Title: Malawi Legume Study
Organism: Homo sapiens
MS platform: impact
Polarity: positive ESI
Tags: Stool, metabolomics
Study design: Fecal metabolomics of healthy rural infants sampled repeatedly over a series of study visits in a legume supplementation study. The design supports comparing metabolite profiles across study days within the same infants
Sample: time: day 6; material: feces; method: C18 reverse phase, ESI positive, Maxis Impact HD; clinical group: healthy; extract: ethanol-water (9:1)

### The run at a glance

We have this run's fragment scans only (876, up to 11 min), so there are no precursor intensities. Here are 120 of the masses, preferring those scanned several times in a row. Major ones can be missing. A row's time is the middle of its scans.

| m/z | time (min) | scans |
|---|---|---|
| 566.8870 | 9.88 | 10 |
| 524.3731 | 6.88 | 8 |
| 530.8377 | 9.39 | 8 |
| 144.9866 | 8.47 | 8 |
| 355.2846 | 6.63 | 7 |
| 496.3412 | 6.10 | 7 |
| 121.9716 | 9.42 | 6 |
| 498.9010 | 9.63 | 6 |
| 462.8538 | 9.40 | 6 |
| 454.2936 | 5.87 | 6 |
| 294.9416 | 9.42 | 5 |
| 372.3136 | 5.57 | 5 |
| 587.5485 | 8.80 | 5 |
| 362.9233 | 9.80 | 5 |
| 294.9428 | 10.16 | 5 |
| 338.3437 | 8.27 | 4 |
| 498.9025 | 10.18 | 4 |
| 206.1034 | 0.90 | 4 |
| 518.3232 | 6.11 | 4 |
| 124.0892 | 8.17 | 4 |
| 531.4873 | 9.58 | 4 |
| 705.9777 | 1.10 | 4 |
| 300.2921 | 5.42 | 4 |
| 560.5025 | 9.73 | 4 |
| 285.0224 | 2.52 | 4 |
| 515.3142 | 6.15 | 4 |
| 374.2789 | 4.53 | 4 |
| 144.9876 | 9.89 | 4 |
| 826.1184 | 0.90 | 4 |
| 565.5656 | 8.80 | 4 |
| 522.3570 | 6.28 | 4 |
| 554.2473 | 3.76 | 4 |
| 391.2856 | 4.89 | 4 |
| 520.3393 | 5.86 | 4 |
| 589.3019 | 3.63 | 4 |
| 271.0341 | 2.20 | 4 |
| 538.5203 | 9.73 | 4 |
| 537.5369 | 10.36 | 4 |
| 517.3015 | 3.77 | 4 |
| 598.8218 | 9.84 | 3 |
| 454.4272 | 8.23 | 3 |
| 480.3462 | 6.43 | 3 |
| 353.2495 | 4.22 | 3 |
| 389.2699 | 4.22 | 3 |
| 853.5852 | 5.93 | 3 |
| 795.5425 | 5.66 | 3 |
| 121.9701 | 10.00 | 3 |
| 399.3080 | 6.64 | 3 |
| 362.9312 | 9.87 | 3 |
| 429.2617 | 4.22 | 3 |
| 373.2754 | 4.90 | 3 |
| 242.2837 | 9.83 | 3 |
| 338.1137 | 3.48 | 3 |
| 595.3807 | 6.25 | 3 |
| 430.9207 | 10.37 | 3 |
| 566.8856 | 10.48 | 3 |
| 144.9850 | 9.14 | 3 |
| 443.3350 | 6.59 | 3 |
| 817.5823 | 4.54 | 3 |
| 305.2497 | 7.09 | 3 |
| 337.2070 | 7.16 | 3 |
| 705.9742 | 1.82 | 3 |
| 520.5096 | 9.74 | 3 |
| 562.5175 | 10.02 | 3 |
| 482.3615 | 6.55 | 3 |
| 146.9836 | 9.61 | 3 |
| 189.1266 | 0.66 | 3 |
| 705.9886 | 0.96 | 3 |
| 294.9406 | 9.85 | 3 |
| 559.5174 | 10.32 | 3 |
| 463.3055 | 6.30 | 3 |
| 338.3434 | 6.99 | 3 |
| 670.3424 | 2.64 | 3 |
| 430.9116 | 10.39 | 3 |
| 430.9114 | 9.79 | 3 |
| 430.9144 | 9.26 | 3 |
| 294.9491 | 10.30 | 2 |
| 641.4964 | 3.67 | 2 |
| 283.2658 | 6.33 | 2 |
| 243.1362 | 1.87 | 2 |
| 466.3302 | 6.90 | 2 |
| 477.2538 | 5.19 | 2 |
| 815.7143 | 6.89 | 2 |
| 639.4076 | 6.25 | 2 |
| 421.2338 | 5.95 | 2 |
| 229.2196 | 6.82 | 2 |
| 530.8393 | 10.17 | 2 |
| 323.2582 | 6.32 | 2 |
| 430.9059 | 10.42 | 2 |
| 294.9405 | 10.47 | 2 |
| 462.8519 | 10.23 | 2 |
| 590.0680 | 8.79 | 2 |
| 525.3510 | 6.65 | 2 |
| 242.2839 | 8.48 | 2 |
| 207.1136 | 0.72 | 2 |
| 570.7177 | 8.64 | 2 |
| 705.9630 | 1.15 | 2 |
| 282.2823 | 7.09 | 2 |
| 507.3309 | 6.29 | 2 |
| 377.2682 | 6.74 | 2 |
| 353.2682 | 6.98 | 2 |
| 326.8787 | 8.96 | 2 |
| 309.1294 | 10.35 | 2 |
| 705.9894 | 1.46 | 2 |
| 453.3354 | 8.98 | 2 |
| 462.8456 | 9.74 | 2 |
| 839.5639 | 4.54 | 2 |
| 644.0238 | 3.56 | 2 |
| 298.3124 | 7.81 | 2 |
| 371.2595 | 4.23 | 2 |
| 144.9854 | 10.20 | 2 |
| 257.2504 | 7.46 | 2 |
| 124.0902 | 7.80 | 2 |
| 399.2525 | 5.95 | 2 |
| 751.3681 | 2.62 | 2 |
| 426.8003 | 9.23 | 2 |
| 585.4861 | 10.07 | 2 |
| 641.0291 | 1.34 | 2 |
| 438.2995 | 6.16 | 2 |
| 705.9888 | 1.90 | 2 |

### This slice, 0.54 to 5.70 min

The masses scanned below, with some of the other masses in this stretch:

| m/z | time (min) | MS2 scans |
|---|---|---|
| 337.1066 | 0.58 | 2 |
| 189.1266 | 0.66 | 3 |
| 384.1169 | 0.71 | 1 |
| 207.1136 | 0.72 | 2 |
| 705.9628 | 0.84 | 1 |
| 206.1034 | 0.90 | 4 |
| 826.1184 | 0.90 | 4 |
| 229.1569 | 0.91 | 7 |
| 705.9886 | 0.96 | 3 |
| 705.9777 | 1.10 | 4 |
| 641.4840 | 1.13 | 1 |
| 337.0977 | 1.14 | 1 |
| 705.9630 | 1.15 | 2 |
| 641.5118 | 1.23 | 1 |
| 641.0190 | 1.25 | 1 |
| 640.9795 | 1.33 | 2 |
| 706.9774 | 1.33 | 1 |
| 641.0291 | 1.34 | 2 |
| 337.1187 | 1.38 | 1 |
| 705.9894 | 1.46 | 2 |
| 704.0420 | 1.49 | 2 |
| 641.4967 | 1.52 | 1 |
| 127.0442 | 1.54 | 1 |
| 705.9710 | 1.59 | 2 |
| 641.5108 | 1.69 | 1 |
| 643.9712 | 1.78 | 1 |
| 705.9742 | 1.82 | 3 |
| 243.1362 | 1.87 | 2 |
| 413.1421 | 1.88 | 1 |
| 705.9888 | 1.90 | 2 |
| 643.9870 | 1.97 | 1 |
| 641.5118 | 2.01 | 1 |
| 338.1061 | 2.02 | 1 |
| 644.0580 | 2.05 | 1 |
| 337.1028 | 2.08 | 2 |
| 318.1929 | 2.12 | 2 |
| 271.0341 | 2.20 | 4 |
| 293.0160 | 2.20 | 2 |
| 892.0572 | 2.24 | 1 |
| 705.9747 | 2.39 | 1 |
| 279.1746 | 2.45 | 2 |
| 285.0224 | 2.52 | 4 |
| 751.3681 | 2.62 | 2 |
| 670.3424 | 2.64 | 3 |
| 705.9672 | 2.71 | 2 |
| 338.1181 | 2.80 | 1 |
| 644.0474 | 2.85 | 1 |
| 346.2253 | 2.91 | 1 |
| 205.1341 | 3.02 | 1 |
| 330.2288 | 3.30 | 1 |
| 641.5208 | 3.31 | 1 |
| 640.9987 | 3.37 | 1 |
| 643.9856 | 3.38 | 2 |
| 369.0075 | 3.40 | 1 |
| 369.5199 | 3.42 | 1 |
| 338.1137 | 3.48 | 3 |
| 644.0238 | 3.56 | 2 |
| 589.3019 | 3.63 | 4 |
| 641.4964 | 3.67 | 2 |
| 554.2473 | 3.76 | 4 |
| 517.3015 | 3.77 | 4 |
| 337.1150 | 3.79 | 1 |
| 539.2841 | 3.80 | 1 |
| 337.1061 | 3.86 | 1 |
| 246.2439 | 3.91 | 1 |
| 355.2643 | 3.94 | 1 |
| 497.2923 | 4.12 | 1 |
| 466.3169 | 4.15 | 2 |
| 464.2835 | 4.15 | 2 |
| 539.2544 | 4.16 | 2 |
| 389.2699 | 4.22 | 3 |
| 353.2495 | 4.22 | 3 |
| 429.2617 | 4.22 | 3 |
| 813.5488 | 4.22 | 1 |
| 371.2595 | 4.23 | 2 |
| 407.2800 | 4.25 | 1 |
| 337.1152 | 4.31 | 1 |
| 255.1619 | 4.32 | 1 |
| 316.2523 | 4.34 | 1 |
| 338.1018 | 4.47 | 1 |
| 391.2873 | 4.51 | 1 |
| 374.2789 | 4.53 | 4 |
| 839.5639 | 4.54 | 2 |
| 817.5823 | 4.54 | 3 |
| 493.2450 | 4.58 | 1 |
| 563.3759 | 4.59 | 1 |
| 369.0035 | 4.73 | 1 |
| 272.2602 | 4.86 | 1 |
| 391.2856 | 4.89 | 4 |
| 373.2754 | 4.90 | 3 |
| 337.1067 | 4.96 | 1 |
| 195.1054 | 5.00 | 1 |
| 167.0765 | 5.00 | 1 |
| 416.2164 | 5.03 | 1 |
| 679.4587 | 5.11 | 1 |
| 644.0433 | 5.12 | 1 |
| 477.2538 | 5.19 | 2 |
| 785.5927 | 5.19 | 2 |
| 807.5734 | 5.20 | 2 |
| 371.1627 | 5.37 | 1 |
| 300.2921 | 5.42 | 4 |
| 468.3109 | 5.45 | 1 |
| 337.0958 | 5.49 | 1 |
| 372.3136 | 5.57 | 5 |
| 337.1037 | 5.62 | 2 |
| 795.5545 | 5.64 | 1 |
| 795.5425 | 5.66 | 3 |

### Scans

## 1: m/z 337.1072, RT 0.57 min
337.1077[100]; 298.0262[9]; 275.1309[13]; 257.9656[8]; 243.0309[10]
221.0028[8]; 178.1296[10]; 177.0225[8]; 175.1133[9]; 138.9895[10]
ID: Tentative composition C18H18NaO5+. This ion alone may not settle the call.

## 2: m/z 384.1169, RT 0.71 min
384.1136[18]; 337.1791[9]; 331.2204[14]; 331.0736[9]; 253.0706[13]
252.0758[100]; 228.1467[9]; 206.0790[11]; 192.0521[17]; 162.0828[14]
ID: Losses from the precursor: C5H8O4 to 252.0758. Tentatively S-N6-succinyladenosine, O=C(O)CC(Nc1ncnc2c1ncn2C1OC(CO)C(O)C1O)C(=O)O (C14H17N5O8, [M+H]+).
Ranked candidates for C14H17N5O8 [M+H]+: S-N6-succinyladenosine, O=C(O)CC(Nc1ncnc2c1ncn2C1OC(CO)C(O)C1O)C(=O)O, p=0.67; none of these, p=0.33

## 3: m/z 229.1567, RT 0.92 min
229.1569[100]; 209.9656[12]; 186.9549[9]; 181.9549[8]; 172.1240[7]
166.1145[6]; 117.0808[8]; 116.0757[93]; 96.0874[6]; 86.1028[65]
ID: Tentative composition C11H21N2O3+. This scan alone may not settle the call. Much of the strong signal is not assigned to this ion.

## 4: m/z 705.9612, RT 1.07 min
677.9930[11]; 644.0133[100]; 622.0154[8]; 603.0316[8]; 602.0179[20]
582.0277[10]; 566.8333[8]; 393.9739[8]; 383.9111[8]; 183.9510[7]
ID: Ion C14H16FKN7O19P2+; neutral C14H16FN7O19P2, RDBE 11; structure open.

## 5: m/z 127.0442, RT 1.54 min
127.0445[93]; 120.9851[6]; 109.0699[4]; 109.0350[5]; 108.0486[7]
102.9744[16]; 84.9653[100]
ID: Likely inorganic or metal-containing ion.

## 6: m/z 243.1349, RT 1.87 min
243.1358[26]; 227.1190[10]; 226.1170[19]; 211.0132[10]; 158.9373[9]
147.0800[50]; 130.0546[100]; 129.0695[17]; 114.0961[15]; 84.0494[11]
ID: Ion formula C11H19N2O4+; adduct and structure open. This scan alone may not settle the call. Much of the strong signal is not assigned to this ion.

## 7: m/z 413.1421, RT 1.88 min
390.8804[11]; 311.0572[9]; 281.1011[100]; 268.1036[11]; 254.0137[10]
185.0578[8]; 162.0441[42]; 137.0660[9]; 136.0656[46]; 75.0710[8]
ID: Losses from the precursor: C5H8O4 to 281.1011. Tentatively N6-Threonylcarbamoyladenosine, CC(O)C(NC(=O)Nc1ncnc2c1ncn2C1OC(CO)C(O)C1O)C(=O)O (C15H20N6O8, [M+H]+).
Ranked candidates for C15H20N6O8 [M+H]+: N6-Threonylcarbamoyladenosine, CC(O)C(NC(=O)Nc1ncnc2c1ncn2C1OC(CO)C(O)C1O)C(=O)O, p=0.53; CC(O)C(NC(=O)Nc1ncnc2c1ncn2C1(O)COC(CO)C1O)C(=O)O, p=0.04; CC(O)C(NC(=O)Nc1ncnc2c1ncn2C1(CO)OCC(O)C1O)C(=O)O, p=0.04; none of these, p=0.39

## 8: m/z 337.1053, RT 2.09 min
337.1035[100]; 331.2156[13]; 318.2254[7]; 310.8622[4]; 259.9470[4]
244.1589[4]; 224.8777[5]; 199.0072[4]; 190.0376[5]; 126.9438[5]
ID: Tentative composition C18H18NaO5+. This ion alone may not settle the call.

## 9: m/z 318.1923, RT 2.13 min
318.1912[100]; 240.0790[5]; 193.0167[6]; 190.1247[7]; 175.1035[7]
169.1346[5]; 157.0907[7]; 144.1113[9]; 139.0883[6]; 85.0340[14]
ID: Ion formula C15H28NO6+; adduct and structure open. This scan alone may not settle the call.

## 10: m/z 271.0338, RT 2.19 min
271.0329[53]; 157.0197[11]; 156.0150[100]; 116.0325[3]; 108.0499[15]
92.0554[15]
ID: [M+H]+ of C9H10N4O2S2: sulfamethizole, Cc1nnc(NS(=O)(=O)c2ccc(N)cc2)s1.

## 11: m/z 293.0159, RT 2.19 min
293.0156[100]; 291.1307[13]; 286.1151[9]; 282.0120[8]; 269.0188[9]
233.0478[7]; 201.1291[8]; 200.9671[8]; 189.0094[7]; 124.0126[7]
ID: Comes out with scan 10, and together they fit one molecule, C9H10N4O2S2, as [M+H]+ there and [M+Na]+ here. The ion is then C9H10N4NaO2S2+.

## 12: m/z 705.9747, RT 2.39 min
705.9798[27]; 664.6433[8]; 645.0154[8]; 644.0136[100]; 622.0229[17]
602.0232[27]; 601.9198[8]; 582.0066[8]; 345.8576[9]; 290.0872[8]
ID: Assigned product ions: 622.0229 C18H21FNO18S2+, 602.0232 C17H22FKNO17S+, 345.8576 C3HKNO12S2+. Formula C19H22FNO20S2 ([M+K]+), rings plus double bonds: 9. No structure assigned.

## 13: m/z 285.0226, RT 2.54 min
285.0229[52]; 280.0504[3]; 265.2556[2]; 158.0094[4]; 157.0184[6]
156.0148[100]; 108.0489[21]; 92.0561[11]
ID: Ion formula C10H10ClN4O2S+; adduct and structure open. This scan alone may not settle the call. Much of the strong signal is not assigned to this ion.

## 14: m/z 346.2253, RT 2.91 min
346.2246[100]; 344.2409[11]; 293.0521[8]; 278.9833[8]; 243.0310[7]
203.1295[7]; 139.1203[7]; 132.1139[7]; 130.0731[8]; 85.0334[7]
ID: Tentative composition C17H32NO6+. This scan alone may not settle the call.

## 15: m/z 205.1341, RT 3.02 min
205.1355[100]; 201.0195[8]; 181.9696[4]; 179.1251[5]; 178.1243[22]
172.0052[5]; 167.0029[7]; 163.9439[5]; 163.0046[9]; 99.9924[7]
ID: Losses from the precursor: HCN to 178.1243. Tentative composition C12H17N2O+. This scan alone may not settle the call.

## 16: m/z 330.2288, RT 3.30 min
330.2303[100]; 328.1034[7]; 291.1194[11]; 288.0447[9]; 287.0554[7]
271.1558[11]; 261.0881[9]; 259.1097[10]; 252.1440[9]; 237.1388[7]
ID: Losses from the precursor: C3H9N to 271.1558. Tentative composition C17H32NO5+. This scan alone may not settle the call.

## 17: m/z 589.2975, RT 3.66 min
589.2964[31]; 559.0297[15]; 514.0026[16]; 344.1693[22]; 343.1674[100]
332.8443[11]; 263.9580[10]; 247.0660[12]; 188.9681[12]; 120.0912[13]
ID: Tentative composition C33H41N4O6+. This scan alone may not settle the call.

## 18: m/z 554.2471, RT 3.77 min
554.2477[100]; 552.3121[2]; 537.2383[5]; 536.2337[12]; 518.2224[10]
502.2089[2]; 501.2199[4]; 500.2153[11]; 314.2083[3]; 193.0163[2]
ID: Losses from the precursor: H2O to 536.2337, 3 H2O to 500.2153. Tentative formulas, best first: C23H40NO14+ 0.58. If right, neutral C23H39NO14, [M+H]+. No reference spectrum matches.

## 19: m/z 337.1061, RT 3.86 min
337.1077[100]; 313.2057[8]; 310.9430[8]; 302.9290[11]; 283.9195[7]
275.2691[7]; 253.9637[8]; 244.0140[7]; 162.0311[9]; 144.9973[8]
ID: Tentative composition C18H18NaO5+. This ion alone may not settle the call.

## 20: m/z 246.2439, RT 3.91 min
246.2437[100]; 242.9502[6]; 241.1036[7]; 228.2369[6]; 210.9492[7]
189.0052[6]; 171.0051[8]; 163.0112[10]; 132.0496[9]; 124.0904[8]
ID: Tentative composition C14H32NO2+. This scan alone may not settle the call.

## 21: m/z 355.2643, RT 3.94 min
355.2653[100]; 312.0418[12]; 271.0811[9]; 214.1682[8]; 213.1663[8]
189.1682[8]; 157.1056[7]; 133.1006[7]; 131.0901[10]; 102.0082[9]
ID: Tentative composition C24H35O2+.

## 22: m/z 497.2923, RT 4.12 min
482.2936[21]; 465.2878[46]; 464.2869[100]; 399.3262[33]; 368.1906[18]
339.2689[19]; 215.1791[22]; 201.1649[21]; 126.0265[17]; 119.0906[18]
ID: Tentative composition C27H45O6S+. This scan alone may not settle the call. Much of the strong signal is not assigned to this ion.

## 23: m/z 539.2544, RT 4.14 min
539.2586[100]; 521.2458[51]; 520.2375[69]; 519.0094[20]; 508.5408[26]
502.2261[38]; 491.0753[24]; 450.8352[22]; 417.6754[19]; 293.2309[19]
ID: Losses from the precursor: H2O to 521.2458. Tentative formulas, best first: C33H35N2O5+ 0.39. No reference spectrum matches.

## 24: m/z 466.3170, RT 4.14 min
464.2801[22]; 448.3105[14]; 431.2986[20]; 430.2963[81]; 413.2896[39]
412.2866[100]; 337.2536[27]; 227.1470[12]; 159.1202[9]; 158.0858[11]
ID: Fragments: 430.2963 C26H40NO4+, 412.2866 C26H38NO3+. C26H43NO6, [M+H]+: glycocholic acid or an isomer (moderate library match). CC(CCC(=O)NCC(=O)O)C1CCC2C3C(O)CC4CC(O)CCC4(C)C3CC(O)C12C

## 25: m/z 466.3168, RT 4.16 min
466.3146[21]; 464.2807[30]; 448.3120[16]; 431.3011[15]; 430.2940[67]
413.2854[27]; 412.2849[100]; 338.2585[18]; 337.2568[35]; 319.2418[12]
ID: Losses from the precursor: 2 H2O to 430.2940, 3 H2O to 412.2849. Tentatively glycocholic acid, CC(CCC(=O)NCC(=O)O)C1CCC2C3C(O)CC4CC(O)CCC4(C)C3CC(O)C12C (C26H43NO6, [M+H]+).
Ranked candidates for C26H43NO6 [M+H]+: glycocholic acid, CC(CCC(=O)NCC(=O)O)C1CCC2C3C(O)CC4CC(O)CCC4(C)C3CC(O)C12C, p=0.67; CC(CCC(=O)NCC(=O)O)C1CCC2C3(O)CCC4CC(O)CCC4(C)C3CC(O)C12C, p=0.04; none of these, p=0.29

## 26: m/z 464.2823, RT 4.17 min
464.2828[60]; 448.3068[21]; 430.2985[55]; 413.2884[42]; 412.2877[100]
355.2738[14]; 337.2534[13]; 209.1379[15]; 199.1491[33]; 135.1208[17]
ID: Tentative composition C26H42NO4S+. This scan alone may not settle the call.

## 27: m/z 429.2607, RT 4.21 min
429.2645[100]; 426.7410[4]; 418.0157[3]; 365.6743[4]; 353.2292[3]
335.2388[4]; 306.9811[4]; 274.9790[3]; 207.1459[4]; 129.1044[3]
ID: Tentative composition C24H38NaO5+. This scan alone may not settle the call.

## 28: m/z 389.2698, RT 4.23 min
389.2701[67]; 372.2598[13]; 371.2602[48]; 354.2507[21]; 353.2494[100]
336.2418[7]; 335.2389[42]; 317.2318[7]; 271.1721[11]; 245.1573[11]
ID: Losses from the precursor: H2O to 371.2602, 2 H2O to 353.2494, 3 H2O to 335.2389. Ion formula C24H37O4+; adduct and structure open. Class: Steroids and steroid derivatives. This scan alone may not settle the call.
Ranked candidates: 3,12-Diketocholanic acid, CC(CCC(=O)O)C1CCC2C3CCC4CC(=O)CCC4(C)C3CC(=O)C12C as [M+H]+, p=0.06; CC(CCC(=O)O)C1CCC2C3C(O)C(O)C4CC(O)CCC4(C)C3CC(O)C12C as [M+H-2H2O]+, p=0.03; 7-Ketodeoxycholic acid, CC(CCC(=O)O)C1CCC2C3C(=O)CC4CC(O)CCC4(C)C3CC(O)C12C as [M+H-H2O]+, p=0.03; none of these, p=0.88

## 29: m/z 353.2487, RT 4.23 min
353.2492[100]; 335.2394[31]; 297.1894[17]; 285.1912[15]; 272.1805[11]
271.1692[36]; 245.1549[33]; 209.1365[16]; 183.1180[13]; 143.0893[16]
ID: Losses from the precursor: H2O to 335.2394. Fragment formulas: 335.2394 C24H31O+, 271.1692 C18H23O2+, 245.1549 C16H21O2+, 183.1180 C14H15+. Ion formula C24H33O2+; adduct and structure open. May be an in-source fragment.

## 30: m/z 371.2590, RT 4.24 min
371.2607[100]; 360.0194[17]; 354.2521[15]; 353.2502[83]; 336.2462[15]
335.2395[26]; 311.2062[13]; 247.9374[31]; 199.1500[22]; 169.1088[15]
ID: Losses from the precursor: H2O to 353.2502, 2 H2O to 335.2395. Tentative composition C24H35O3+.

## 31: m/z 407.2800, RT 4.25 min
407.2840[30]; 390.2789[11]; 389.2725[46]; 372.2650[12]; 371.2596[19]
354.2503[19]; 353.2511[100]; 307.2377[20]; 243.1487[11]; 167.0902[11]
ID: Losses from the precursor: 2 H2O to 371.2596. Ion formula C24H39O5+; adduct and structure open. May be an in-source fragment.

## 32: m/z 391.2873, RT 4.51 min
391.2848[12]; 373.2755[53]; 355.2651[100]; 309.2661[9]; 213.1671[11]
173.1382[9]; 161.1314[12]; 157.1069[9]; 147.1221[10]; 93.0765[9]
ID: Losses from the precursor: H2O to 373.2755, 2 H2O to 355.2651. Fragment formulas: 373.2755 C24H37O3+, 355.2651 C24H35O2+. Ion C24H39O4+, likely [M+H]+ of C24H38O4; structure open.

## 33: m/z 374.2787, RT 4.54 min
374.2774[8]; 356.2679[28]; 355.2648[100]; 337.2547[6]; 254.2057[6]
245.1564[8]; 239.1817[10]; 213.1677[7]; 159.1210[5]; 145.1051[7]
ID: Tentative formulas, best first: C22H36N3O2+ 0.23. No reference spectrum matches.

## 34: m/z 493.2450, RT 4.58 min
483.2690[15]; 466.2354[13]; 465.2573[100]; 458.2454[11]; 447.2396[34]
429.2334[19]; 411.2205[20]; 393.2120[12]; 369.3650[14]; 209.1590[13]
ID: Losses from the precursor: HCN to 466.2354, CH2O2 to 447.2396. No formula scored well. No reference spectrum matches.

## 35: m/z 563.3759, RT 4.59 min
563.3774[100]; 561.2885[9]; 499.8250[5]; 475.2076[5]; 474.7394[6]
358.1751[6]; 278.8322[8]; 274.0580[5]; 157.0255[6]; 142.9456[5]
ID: Tentative composition C27H56NaO10+. This ion alone may not settle the call.

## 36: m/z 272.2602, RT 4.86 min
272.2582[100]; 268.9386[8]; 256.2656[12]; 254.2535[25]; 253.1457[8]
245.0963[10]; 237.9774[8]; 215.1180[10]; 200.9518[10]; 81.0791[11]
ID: Tentative composition C16H34NO2+. This scan alone may not settle the call.

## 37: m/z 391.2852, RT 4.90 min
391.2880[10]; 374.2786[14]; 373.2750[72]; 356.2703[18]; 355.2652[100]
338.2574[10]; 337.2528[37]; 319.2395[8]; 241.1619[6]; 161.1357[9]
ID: Losses from the precursor: H2O to 373.2750, 2 H2O to 355.2652, 3 H2O to 337.2528. Tentatively 12-Ketolithocholic acid, CC(CCC(=O)O)C1CCC2C3CCC4CC(O)CCC4(C)C3CC(=O)C12C (C24H38O4, [M+H]+).
Ranked candidates for C24H38O4 [M+H]+: 12-Ketolithocholic acid, CC(CCC(=O)O)C1CCC2C3CCC4CC(O)CCC4(C)C3CC(=O)C12C, p=0.56; CC(CCC(=O)O)C1CCC2C3CCC4CCCCC4(C)C3C(=O)C(O)C12C, p=0.07; 3beta-Hydroxy-11-oxo-5beta-cholan-24-oic Acid, CC(CCC(=O)O)C1CCC2C3CCC4CC(O)CCC4(C)C3C(=O)CC12C, p=0.04; 3a,7k-chenodeoxy-cholic-acid, CC(CCC(=O)O)C1CCC2C3C(=O)CC4CC(O)CCC4(C)C3CCC12C, p=0.04; 7beta-Hydroxy-12-oxo-5beta-cholan-24-oic Acid, CC(CCC(=O)O)C1CCC2C3C(O)CC4CCCCC4(C)C3CC(=O)C12C, p=0.04; none of these, p=0.25

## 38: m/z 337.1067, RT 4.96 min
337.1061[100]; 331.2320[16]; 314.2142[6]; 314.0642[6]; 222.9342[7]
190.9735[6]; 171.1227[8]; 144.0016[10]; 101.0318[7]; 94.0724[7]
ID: Tentative composition C20H17O5+. This scan alone may not settle the call.

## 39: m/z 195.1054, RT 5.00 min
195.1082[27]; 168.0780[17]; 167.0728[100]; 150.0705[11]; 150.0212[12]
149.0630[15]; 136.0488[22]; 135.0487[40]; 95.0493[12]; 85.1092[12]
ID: Losses from the precursor: C2H6O to 149.0630. No formula scored well. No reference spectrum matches.

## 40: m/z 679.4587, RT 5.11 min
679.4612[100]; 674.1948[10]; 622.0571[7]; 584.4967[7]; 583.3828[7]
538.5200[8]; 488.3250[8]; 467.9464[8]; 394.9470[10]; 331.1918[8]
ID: Tentative composition C33H68NaO12+. This ion alone may not settle the call.

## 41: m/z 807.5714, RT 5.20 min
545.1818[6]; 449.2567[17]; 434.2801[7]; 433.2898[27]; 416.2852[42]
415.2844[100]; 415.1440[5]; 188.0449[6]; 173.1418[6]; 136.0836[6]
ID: Tentative composition C48H80NaO8+.

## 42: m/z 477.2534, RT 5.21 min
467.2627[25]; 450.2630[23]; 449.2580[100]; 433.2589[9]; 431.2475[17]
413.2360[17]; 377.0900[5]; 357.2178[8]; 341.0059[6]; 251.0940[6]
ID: Losses from the precursor: CO to 449.2580, CH2O2 to 431.2475, CH2O2 + H2O to 413.2360. Tentative formulas, best first: C24H37N4O4S+ 0.12. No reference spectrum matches.

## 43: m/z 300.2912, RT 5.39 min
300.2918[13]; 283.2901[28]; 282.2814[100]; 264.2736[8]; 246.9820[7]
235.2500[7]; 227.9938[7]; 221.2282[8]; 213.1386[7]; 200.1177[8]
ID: Losses from the precursor: H2O to 282.2814. Ion C18H38NO2+, likely [M+H]+ of C18H37NO2; structure open.

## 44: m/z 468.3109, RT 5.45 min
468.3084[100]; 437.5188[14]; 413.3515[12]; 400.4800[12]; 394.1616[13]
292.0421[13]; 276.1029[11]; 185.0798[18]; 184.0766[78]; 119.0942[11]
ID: Ion formula C22H47NO7P+; adduct and structure open. This scan alone may not settle the call.

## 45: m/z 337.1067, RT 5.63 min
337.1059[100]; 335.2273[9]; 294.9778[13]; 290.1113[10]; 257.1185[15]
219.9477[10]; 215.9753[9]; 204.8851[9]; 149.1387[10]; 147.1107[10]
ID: Tentative composition C18H18NaO5+. This ion alone may not settle the call.

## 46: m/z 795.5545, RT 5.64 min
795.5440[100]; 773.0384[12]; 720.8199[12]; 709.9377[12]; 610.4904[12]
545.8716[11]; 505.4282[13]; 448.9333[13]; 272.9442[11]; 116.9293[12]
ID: Tentative composition C43H81NaO9P+. This ion alone may not settle the call.

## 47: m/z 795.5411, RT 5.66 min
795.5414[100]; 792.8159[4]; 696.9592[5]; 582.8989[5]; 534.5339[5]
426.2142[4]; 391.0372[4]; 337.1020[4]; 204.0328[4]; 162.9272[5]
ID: Tentative composition C39H80NaO14+. This ion alone may not settle the call.

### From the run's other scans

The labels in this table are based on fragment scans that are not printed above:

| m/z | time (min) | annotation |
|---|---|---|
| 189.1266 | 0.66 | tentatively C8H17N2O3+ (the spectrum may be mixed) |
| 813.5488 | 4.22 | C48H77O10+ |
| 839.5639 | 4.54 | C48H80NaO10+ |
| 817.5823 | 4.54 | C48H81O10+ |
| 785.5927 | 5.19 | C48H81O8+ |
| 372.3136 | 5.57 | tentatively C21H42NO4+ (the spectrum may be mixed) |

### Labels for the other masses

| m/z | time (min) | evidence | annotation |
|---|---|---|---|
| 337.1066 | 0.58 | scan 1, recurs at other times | tentatively C18H18NaO5+ (perhaps background, or a peak's tail) |
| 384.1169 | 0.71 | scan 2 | tentatively S-N6-succinyladenosine, C14H17N5O8 [M+H]+ |
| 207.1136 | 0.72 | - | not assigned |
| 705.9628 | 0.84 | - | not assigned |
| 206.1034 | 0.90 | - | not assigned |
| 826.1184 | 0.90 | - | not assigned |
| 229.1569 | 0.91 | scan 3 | tentatively C11H21N2O3+ (the spectrum may be mixed) |
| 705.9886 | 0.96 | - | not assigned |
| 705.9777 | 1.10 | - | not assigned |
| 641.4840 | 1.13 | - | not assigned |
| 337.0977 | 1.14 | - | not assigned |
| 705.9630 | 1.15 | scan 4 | C14H16FKN7O19P2+ |
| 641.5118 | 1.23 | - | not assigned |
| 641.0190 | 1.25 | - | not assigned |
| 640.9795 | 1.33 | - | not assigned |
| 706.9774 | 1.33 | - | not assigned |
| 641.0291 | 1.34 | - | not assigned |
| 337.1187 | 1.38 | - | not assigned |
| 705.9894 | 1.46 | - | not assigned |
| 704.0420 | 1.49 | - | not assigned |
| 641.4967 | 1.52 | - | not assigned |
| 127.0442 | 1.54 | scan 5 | probably an inorganic or metal-containing ion |
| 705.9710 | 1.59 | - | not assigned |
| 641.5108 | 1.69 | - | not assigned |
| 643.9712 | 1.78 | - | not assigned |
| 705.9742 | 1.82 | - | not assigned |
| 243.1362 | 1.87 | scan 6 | probably C11H19N2O4+ (the spectrum may be mixed) |
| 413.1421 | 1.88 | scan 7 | tentatively N6-Threonylcarbamoyladenosine, C15H20N6O8 [M+H]+ |
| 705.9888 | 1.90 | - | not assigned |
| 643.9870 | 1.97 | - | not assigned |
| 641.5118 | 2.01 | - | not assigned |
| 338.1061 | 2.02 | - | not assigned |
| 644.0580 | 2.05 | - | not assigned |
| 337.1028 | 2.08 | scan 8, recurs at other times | tentatively C18H18NaO5+ (perhaps background, or a peak's tail) |
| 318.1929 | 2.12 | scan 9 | probably C15H28NO6+ |
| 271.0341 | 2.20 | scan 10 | likely sulfamethizole, C9H10N4O2S2 [M+H]+, often an added standard |
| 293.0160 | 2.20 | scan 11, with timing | probably [M+Na]+ of the molecule that gives 271.0341 (likely sulfamethizole), often an added standard |
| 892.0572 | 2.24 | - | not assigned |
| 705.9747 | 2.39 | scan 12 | probably C19H22FNO20S2 [M+K]+ |
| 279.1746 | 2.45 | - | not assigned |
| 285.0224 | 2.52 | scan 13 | probably C10H10ClN4O2S+ (the spectrum may be mixed) |
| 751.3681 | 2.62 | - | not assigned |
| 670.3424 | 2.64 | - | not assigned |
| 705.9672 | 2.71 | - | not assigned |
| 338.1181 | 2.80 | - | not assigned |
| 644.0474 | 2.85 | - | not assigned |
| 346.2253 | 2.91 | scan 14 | tentatively C17H32NO6+ |
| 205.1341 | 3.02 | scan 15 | tentatively C12H17N2O+ |
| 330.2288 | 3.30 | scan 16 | tentatively C17H32NO5+ |
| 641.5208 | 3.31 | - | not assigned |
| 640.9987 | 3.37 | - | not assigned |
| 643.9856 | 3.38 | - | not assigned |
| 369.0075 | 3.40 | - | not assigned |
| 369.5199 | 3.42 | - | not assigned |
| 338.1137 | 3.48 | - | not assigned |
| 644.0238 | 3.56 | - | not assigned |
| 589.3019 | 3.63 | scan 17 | tentatively C33H41N4O6+ |
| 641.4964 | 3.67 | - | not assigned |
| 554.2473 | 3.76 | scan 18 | not assigned |
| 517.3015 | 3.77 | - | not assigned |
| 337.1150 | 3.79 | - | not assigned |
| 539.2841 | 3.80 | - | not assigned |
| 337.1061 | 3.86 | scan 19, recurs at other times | tentatively C18H18NaO5+ (perhaps background, or a peak's tail) |
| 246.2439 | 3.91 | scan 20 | tentatively C14H32NO2+ |
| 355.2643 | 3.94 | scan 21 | tentatively C24H35O2+ |
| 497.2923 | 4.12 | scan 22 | tentatively C27H45O6S+ (the spectrum may be mixed) |
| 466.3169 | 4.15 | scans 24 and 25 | tentatively glycocholic acid or an isomer, C26H43NO6 [M+H]+ |
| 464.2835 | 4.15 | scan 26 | tentatively C26H42NO4S+ |
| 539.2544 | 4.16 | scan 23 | not assigned |
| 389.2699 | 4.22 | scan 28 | probably C24H37O4+ |
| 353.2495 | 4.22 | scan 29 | probably C24H33O2+ |
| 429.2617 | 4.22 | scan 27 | tentatively C24H38NaO5+ |
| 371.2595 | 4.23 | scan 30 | tentatively C24H35O3+ |
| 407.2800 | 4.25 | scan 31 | probably C24H39O5+ |
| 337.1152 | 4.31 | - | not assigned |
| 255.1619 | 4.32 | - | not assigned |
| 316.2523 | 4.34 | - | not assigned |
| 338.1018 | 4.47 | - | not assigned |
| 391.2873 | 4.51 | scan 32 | probably C24H38O4 [M+H]+ |
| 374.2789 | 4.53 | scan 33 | not assigned |
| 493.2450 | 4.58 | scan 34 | not assigned |
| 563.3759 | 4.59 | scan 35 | tentatively C27H56NaO10+ |
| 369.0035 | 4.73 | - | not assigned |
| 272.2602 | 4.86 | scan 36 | tentatively C16H34NO2+ |
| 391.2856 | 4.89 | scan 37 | tentatively 12-Ketolithocholic acid, C24H38O4 [M+H]+ |
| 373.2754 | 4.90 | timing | probably [M+H-H2O]+ of the molecule that gives 391.2856 (tentatively 12-Ketolithocholic acid) |
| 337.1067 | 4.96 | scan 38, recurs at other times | tentatively C20H17O5+ (perhaps background, or a peak's tail) |
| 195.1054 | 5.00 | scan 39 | not assigned |
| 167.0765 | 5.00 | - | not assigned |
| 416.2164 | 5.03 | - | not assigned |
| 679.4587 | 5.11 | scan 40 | tentatively C33H68NaO12+ |
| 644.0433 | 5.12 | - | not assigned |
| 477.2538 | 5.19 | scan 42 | not assigned |
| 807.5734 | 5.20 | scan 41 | tentatively C48H80NaO8+ |
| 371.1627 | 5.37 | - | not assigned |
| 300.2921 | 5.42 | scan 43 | probably C18H37NO2 [M+H]+ |
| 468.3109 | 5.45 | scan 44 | probably C22H47NO7P+ |
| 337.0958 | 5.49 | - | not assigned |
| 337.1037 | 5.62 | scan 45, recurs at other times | tentatively C18H18NaO5+ (perhaps background, or a peak's tail) |
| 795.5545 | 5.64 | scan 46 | tentatively C43H81NaO9P+ |
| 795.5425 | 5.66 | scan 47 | tentatively C39H80NaO14+ |

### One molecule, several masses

- At 2.20 min, 2 masses probably come from one molecule, likely sulfamethizole (C9H10N4O2S2), often an added standard: 271.0341 [M+H]+ and 293.0160 [M+Na]+.
- At 4.89 min, 2 masses probably come from one molecule, tentatively 12-Ketolithocholic acid (C24H38O4): 391.2856 [M+H]+ and 373.2754 [M+H-H2O]+.